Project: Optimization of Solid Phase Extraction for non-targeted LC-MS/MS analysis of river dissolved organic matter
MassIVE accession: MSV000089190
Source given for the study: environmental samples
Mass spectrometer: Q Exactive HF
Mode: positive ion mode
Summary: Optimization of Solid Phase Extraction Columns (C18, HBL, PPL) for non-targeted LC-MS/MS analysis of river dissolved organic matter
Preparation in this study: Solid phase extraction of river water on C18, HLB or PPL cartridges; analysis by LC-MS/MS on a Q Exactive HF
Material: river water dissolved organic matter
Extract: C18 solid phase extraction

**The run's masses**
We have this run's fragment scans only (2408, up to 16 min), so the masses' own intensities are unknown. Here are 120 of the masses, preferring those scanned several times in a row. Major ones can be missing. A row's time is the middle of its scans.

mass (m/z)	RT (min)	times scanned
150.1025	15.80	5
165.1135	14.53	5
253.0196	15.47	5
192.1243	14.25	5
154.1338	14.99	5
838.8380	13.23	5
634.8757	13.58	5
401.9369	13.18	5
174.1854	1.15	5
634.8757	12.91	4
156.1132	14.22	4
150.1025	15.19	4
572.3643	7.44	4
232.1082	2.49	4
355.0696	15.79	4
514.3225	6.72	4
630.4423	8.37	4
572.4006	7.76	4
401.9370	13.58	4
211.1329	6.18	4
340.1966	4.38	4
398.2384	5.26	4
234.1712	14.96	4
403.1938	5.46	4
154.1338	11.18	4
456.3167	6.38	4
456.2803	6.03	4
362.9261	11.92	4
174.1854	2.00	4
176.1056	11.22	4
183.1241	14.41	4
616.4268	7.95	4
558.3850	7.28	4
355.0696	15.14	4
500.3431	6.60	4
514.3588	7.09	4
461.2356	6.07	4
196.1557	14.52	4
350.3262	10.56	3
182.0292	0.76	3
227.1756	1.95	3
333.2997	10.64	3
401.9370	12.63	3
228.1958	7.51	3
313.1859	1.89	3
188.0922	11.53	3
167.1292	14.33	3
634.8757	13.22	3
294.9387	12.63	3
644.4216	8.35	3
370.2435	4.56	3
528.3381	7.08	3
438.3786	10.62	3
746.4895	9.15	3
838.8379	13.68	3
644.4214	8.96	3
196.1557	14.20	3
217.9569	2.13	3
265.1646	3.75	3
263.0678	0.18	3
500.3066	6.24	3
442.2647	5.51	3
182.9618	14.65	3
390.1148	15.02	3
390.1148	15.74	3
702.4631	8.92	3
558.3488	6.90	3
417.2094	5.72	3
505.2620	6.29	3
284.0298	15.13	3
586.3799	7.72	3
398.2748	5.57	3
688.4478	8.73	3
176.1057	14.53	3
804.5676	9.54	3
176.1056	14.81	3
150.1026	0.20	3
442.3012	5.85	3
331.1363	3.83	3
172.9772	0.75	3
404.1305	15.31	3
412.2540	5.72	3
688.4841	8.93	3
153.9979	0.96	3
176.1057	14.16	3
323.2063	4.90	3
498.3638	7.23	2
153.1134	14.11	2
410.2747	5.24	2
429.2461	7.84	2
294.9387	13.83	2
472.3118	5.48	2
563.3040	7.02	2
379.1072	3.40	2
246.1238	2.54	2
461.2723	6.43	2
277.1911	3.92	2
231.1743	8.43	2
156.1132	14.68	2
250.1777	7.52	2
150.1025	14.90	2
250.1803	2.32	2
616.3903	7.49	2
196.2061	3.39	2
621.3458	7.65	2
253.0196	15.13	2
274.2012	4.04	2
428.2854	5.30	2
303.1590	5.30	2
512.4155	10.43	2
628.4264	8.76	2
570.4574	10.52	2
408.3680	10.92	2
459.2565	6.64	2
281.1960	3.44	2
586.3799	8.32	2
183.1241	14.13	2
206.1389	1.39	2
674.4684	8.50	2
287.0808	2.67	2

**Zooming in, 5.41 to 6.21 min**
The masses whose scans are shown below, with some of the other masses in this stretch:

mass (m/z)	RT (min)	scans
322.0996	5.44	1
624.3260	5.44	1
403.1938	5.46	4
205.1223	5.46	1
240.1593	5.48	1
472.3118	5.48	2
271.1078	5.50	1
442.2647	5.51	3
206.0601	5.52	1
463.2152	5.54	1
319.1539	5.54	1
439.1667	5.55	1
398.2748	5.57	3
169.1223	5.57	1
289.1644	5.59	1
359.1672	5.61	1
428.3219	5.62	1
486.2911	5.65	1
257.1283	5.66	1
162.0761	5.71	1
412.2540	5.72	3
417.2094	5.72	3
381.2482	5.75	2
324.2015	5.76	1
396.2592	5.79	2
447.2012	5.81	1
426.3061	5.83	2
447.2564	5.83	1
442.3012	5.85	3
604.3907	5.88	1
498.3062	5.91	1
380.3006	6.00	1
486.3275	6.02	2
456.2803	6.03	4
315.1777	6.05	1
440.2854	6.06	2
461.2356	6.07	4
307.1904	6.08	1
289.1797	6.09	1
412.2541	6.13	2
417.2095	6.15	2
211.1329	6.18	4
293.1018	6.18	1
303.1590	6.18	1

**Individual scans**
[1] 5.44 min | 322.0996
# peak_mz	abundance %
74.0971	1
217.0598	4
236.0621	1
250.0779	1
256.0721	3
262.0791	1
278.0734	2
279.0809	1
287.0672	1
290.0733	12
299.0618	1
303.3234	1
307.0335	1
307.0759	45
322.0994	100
C15H14F2N3O3+; most likely C15H13F2N3O3 as [M+H]+. No structure assigned.
Peak assignments: m/z 256.0721 C13H10N3O3+ (C2H4F2 lost); m/z 290.0733 C14H10F2N3O2+ (CH4O lost); m/z 307.0759 C14H11F2N3O3+•; m/z 322.0994 precursor

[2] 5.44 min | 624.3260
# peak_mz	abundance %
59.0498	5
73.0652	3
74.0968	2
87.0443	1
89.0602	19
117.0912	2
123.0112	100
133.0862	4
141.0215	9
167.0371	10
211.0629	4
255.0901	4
C25H54NO14S+; most likely C25H50O14S as [M+NH4]+. No structure assigned.
Peak assignments: m/z 59.0498 C3H7O+; m/z 89.0602 C4H9O2+; m/z 123.0112 C3H7O3S+; m/z 141.0215 C3H9O4S+; m/z 167.0371 C5H11O4S+; m/z 255.0901 C9H19O6S+
Structure candidates for C25H50O14S [M+NH4]+, most likely first: CC(C)(C)OC(=O)COCCOCCOCCOCCOCCOCCOCCOCCOCCOS(C)(=O)=O (in silico) 0.15; other 0.85

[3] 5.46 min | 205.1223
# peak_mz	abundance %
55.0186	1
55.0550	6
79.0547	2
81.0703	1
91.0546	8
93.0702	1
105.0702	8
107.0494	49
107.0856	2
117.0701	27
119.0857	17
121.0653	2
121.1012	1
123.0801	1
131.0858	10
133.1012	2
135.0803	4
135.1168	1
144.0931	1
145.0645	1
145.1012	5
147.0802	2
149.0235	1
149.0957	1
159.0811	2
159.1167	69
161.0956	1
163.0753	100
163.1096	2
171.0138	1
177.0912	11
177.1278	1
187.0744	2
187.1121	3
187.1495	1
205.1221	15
Composition C13H17O2+; not identified further.
Peak assignments: m/z 55.0550 C4H7+ (C9H10O2 lost); m/z 91.0546 C7H7+ (C6H10O2 lost); m/z 105.0702 C8H9+ (C5H8O2 lost); m/z 107.0494 C7H7O+ (C6H10O lost); m/z 117.0701 C9H9+ (C4H8O2 lost); m/z 119.0857 C9H11+ (C4H6O2 lost); m/z 131.0858 C10H11+ (C3H6O2 lost); m/z 145.1012 C11H13+ (C2H4O2 lost); m/z 159.1167 C12H15+ (CH2O2 lost); m/z 163.0753 C10H11O2+ (C3H6 lost); m/z 177.0912 C11H13O2+ (C2H4 lost); m/z 205.1221 precursor

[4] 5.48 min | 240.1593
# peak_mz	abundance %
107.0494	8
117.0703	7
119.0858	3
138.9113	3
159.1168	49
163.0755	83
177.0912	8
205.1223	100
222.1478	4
Likely 2-Hydroxyibuprofen, CC(C(=O)O)c1ccc(CC(C)(C)O)cc1 (C13H18O3, [M+NH4]+).
Peak assignments: m/z 107.0494 C7H7O+ (C6H15NO2 lost); m/z 117.0703 C9H9+; m/z 159.1168 C12H15+; m/z 163.0755 C10H11O2+ (*Cc1ccc(C(C)C(=O)O)cc1); m/z 177.0912 C11H13O2+; m/z 205.1223 C13H17O2+ (H2O + NH3 lost)
Structure candidates for C13H18O3 [M+NH4]+, most likely first: 2-Hydroxyibuprofen, CC(C(=O)O)c1ccc(CC(C)(C)O)cc1 0.81; other 0.19

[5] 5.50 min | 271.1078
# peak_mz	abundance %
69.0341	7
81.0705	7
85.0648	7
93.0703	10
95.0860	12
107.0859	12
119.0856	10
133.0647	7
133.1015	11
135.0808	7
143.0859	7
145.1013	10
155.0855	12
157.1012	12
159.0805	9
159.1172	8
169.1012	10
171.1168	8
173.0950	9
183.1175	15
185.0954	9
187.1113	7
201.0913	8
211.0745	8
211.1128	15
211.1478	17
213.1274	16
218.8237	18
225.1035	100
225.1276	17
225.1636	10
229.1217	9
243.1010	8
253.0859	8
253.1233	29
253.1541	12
Composition C15H15N2O3+; not identified further. This ion alone may not settle the call.

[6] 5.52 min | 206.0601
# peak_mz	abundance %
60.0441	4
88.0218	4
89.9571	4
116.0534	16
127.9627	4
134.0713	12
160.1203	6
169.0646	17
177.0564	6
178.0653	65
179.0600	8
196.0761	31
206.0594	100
Composition C14H8NO+; not identified further.

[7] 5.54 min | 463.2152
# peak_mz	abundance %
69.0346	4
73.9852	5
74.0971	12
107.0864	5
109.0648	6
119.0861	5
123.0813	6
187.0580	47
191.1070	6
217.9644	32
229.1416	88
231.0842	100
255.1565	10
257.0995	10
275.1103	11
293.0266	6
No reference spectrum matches. No confident formula. Fragments with one fitting formula: 119.0861 C9H11+, 109.0648 C7H9O+.

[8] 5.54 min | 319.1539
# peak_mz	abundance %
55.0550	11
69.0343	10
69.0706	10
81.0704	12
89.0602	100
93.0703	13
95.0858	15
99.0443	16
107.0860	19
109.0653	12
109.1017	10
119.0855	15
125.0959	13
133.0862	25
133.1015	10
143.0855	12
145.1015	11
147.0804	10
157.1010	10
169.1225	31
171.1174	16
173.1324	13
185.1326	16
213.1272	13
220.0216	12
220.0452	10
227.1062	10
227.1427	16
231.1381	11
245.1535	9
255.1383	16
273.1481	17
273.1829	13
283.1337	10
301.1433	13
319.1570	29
C18H23O5+; most likely C18H22O5 as [M+H]+. No structure assigned.
Peak assignments: m/z 55.0550 C4H7+; m/z 69.0343 C4H5O+; m/z 69.0706 C5H9+; m/z 81.0704 C6H9+; m/z 93.0703 C7H9+; m/z 95.0858 C7H11+; m/z 99.0443 C5H7O2+; m/z 107.0860 C8H11+; m/z 109.0653 C7H9O+; m/z 109.1017 C8H13+; m/z 119.0855 C9H11+; m/z 125.0959 C8H13O+ (C10H10O4 lost); m/z 133.1015 C10H13+ (C8H10O5 lost); m/z 143.0855 C11H11+ (C7H12O5 lost); m/z 145.1015 C11H13+ (C7H10O5 lost); m/z 147.0804 C10H11O+ (C8H12O4 lost); m/z 157.1010 C12H13+ (C6H10O5 lost); m/z 169.1225 C10H17O2+ (C8H6O3 lost); m/z 171.1174 C13H15+ (C5H8O5 lost); m/z 173.1324 C13H17+ (C5H6O5 lost); m/z 185.1326 C14H17+ (C4H6O5 lost); m/z 213.1272 C15H17O+ (C3H6O4 lost); m/z 227.1062 C15H15O2+ (C3H8O3 lost); m/z 227.1427 C16H19O+ (C2H4O4 lost); m/z 231.1381 C15H19O2+ (C3H4O3 lost); m/z 245.1535 C16H21O2+ (C2H2O3 lost); m/z 255.1383 C17H19O2+ (CH2O2 + H2O lost); m/z 273.1481 C17H21O3+ (CH2O2 lost); m/z 283.1337 C18H19O3+ (2 H2O lost); m/z 301.1433 C18H21O4+ (H2O lost); m/z 319.1570 precursor

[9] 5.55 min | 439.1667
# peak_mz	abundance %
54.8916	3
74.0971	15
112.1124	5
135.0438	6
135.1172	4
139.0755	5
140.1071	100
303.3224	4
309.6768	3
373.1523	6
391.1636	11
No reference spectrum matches. No confident formula. Losses from the precursor: CH4S to 391.1636. Fragments with one fitting formula: 140.1071 C8H14NO+.

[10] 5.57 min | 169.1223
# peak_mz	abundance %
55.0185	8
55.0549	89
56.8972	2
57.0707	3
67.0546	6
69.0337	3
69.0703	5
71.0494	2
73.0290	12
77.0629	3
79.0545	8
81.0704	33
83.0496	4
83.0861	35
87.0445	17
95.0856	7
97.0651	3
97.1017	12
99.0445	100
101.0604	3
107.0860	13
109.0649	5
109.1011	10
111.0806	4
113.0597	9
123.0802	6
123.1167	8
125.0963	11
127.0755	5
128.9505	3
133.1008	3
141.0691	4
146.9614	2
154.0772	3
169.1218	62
Composition C10H17O2+; not identified further.
Peak assignments: m/z 55.0185 C3H3O+ (C7H14O lost); m/z 55.0549 C4H7+ (C6H10O2 lost); m/z 67.0546 C5H7+ (C5H10O2 lost); m/z 69.0703 C5H9+ (C5H8O2 lost); m/z 73.0290 C3H5O2+ (C7H12 lost); m/z 79.0545 C6H7+ (C4H10O2 lost); m/z 81.0704 C6H9+ (C4H8O2 lost); m/z 83.0861 C6H11+ (C4H6O2 lost); m/z 87.0445 C4H7O2+ (C6H10 lost); m/z 95.0856 C7H11+ (C3H6O2 lost); m/z 97.1017 C7H13+ (C3H4O2 lost); m/z 99.0445 C5H7O2+ (C5H10 lost); m/z 107.0860 C8H11+ (C2H6O2 lost); m/z 109.0649 C7H9O+ (C3H8O lost); m/z 109.1011 C8H13+ (C2H4O2 lost); m/z 113.0597 C6H9O2+ (C4H8 lost); m/z 123.0802 C8H11O+ (C2H6O lost); m/z 123.1167 C9H15+ (CH2O2 lost); m/z 125.0963 C8H13O+ (C2H4O lost); m/z 127.0755 C7H11O2+ (C3H6 lost); m/z 169.1218 precursor

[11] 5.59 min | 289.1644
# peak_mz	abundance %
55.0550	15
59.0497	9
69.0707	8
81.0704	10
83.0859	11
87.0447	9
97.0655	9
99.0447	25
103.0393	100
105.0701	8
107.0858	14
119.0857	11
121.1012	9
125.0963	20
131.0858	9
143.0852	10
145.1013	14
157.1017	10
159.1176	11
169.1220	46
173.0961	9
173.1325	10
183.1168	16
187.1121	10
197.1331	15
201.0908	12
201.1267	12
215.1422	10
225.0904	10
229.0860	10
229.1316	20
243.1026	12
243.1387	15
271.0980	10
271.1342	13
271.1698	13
Composition C14H25O6+; not identified further.
Peak assignments: m/z 55.0550 C4H7+; m/z 59.0497 C3H7O+; m/z 69.0707 C5H9+; m/z 81.0704 C6H9+; m/z 83.0859 C6H11+; m/z 87.0447 C4H7O2+; m/z 97.0655 C6H9O+ (C8H16O5 lost); m/z 99.0447 C5H7O2+ (C9H18O4 lost); m/z 103.0393 C4H7O3+ (C10H18O3 lost); m/z 105.0701 C8H9+; m/z 107.0858 C8H11+ (C6H14O6 lost); m/z 119.0857 C9H11+; m/z 121.1012 C9H13+ (C5H12O6 lost); m/z 125.0963 C8H13O+ (C6H12O5 lost); m/z 131.0858 C10H11+; m/z 143.0852 C11H11+; m/z 145.1013 C11H13+; m/z 157.1017 C12H13+; m/z 159.1176 C12H15+; m/z 169.1220 C10H17O2+ (C4H8O4 lost); m/z 173.0961 C12H13O+; m/z 173.1325 C13H17+; m/z 187.1121 C13H15O+; m/z 201.0908 C13H13O2+

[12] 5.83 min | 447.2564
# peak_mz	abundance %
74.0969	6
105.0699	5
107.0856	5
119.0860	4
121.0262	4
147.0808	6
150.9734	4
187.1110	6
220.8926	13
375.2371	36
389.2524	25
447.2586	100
C20H40NaO9+; most likely C20H40O9 as [M+Na]+. No structure assigned. Class: Carboxylic acids and derivatives.
Peak assignments: m/z 105.0699 C8H9+; m/z 107.0856 C8H11+; m/z 119.0860 C9H11+; m/z 147.0808 C10H11O+; m/z 187.1110 C13H15O+; m/z 375.2371 C19H35O7+; m/z 389.2524 C18H38NaO7+ (C2H2O2 lost); m/z 447.2586 precursor

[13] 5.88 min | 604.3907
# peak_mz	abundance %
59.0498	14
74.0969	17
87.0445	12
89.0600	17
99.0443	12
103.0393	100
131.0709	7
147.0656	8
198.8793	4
C27H58NO13+; most likely C27H54O13 as [M+NH4]+. No structure assigned. Class: Carboxylic acids and derivatives.
Peak assignments: m/z 59.0498 C3H7O+; m/z 87.0445 C4H7O2+; m/z 89.0600 C4H9O2+; m/z 99.0443 C5H7O2+; m/z 103.0393 C4H7O3+; m/z 131.0709 C6H11O3+; m/z 147.0656 C6H11O4+
Structure candidates for C27H54O13 [M+NH4]+, most likely first: COCCOCCOCCOCCOCCOCCOCCOCCOCCOCCOCC(=O)OC(C)(C)C 0.48; CCCCCOCCOCCOCCOCCOCCOCCOCCOCCOCCOCCOCC(=O)O 0.13; CCC(C)COCCOCCOCCOCCOCCOCCOCCOCCOCCOCCOCC(=O)O 0.07; CCCCOCCOCCOCCOCCOCCOCCOCCOCCOCCOCCOCC(=O)OC 0.03; other 0.29

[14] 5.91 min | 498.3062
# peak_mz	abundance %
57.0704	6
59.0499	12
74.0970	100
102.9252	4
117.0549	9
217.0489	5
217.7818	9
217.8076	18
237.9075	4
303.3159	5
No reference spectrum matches. No confident formula. Fragments with one fitting formula: 117.0549 C5H9O3+, 57.0704 C4H9+.

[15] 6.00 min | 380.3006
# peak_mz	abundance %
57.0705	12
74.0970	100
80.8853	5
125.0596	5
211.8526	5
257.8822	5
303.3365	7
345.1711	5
Ion formula probably C19H42NO6+.
Peak assignments: m/z 57.0705 C4H9+; m/z 74.0970 C4H12N+; m/z 125.0596 C7H9O2+
Structure candidates for C19H38O6 [M+NH4]+, most likely first: 2-(hydroxymethyl)-6-tridecoxyoxane-3,4,5-triol, CCCCCCCCCCCCCOC1OC(CO)C(O)C(O)C1O 0.12; other 0.88

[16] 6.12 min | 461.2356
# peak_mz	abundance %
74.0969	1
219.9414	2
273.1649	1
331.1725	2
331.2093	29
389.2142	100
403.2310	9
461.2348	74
C20H38NaO10+; most likely C20H38O10 as [M+Na]+. No structure assigned. Class: Carboxylic acids and derivatives.
Peak assignments: m/z 331.2093 C15H32NaO6+ (C5H6O4 lost); m/z 389.2142 C17H34NaO8+ (C3H4O2 lost); m/z 403.2310 C18H36NaO8+ (C2H2O2 lost); m/z 461.2348 precursor
Structure candidates for C20H38O10 [M+Na]+, most likely first: CC(COC(C)COC(C)COC(C)COC(C)COC(C)C(=O)O)OCC(=O)O (in silico) 0.12; C=CCOCCOCCOCCOCCOCCOCCOCCOCCC(=O)O 0.07; other 0.81

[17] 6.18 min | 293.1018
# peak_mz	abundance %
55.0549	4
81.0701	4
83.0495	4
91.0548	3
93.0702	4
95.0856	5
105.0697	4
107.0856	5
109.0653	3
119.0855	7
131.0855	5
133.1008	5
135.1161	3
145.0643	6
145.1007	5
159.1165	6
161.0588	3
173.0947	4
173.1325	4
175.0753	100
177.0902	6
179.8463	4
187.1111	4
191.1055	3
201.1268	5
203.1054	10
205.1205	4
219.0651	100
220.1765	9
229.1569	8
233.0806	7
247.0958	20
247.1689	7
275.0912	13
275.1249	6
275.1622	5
Composition C15H17O6+; not identified further.
Peak assignments: m/z 55.0549 C4H7+; m/z 81.0701 C6H9+; m/z 95.0856 C7H11+ (C8H6O6 lost); m/z 107.0856 C8H11+ (C7H6O6 lost); m/z 119.0855 C9H11+ (C6H6O6 lost); m/z 131.0855 C10H11+ (C5H6O6 lost); m/z 133.1008 C10H13+ (C5H4O6 lost); m/z 145.0643 C10H9O+ (C5H8O5 lost); m/z 145.1007 C11H13+ (C4H4O6 lost); m/z 159.1165 C12H15+ (C3H2O6 lost); m/z 175.0753 C11H11O2+ (C4H6O4 lost); m/z 177.0902 C11H13O2+ (C4H4O4 lost); m/z 187.1111 C13H15O+ (C2H2O5 lost); m/z 219.0651 C12H11O4+ (C3H6O2 lost); m/z 233.0806 C13H13O4+ (C2H4O2 lost); m/z 247.0958 C14H15O4+ (CH2O2 lost); m/z 275.0912 C15H15O5+ (H2O lost)

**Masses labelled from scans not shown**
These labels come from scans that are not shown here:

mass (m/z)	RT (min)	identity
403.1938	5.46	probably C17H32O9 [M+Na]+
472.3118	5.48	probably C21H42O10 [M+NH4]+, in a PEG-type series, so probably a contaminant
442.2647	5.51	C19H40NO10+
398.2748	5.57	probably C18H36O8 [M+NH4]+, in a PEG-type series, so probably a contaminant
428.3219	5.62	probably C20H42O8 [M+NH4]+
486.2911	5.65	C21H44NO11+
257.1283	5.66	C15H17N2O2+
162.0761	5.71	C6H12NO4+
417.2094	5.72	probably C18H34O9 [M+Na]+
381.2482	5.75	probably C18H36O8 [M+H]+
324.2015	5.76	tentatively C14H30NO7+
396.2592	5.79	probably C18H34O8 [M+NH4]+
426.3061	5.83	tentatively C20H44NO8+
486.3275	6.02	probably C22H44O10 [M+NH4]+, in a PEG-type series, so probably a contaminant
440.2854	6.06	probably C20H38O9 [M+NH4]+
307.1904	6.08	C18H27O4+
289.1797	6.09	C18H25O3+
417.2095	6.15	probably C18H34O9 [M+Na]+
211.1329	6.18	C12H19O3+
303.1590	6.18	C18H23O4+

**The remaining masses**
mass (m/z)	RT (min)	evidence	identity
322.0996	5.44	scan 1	probably C15H13F2N3O3 [M+H]+
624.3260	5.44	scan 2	probably C25H50O14S [M+NH4]+
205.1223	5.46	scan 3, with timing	probably [M+H-H2O]+ of the molecule that gives 240.1593 (likely 2-Hydroxyibuprofen)
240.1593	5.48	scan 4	likely 2-Hydroxyibuprofen, C13H18O3 [M+NH4]+
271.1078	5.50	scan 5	probably C15H15N2O3+
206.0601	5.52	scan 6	probably C14H8NO+
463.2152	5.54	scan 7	unlabelled
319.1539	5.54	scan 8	probably C18H22O5 [M+H]+
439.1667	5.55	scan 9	unlabelled
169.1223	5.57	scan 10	C10H17O2+
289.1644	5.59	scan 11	C14H25O6+
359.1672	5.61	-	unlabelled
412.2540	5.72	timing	probably [M+NH4]+ of the molecule that gives 417.2094 (C18H34O9)
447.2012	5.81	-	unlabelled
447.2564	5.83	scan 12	probably C20H40O9 [M+Na]+
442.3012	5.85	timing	probably [M+NH4]+ of the molecule that gives 447.2564 (C20H40O9)
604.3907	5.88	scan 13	probably C27H54O13 [M+NH4]+, in a PEG-type series, so probably a contaminant
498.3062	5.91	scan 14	unlabelled
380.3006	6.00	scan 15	tentatively C19H42NO6+
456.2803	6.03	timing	probably [M+NH4]+ of the molecule that gives 461.2356 (C20H38O10)
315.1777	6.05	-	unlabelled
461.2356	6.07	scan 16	probably C20H38O10 [M+Na]+
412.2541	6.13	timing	probably [M+NH4]+ of the molecule that gives 417.2095 (C18H34O9)
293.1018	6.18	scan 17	C15H17O6+

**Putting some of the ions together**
- At 5.48 min, 2 masses probably come from one molecule, likely 2-Hydroxyibuprofen (C13H18O3): 240.1593 [M+NH4]+ and 205.1223 [M+H-H2O]+.
- At 5.72 min, 2 masses probably come from one molecule, C18H34O9: 417.2094 [M+Na]+ and 412.2540 [M+NH4]+.
- At 5.83 min, 2 masses probably come from one molecule, C20H40O9: 447.2564 [M+Na]+ and 442.3012 [M+NH4]+.
- At 6.07 min, 2 masses probably come from one molecule, C20H38O10: 461.2356 [M+Na]+ and 456.2803 [M+NH4]+.
- At 6.15 min, 2 masses probably come from one molecule, C18H34O9: 417.2095 [M+Na]+ and 412.2541 [M+NH4]+.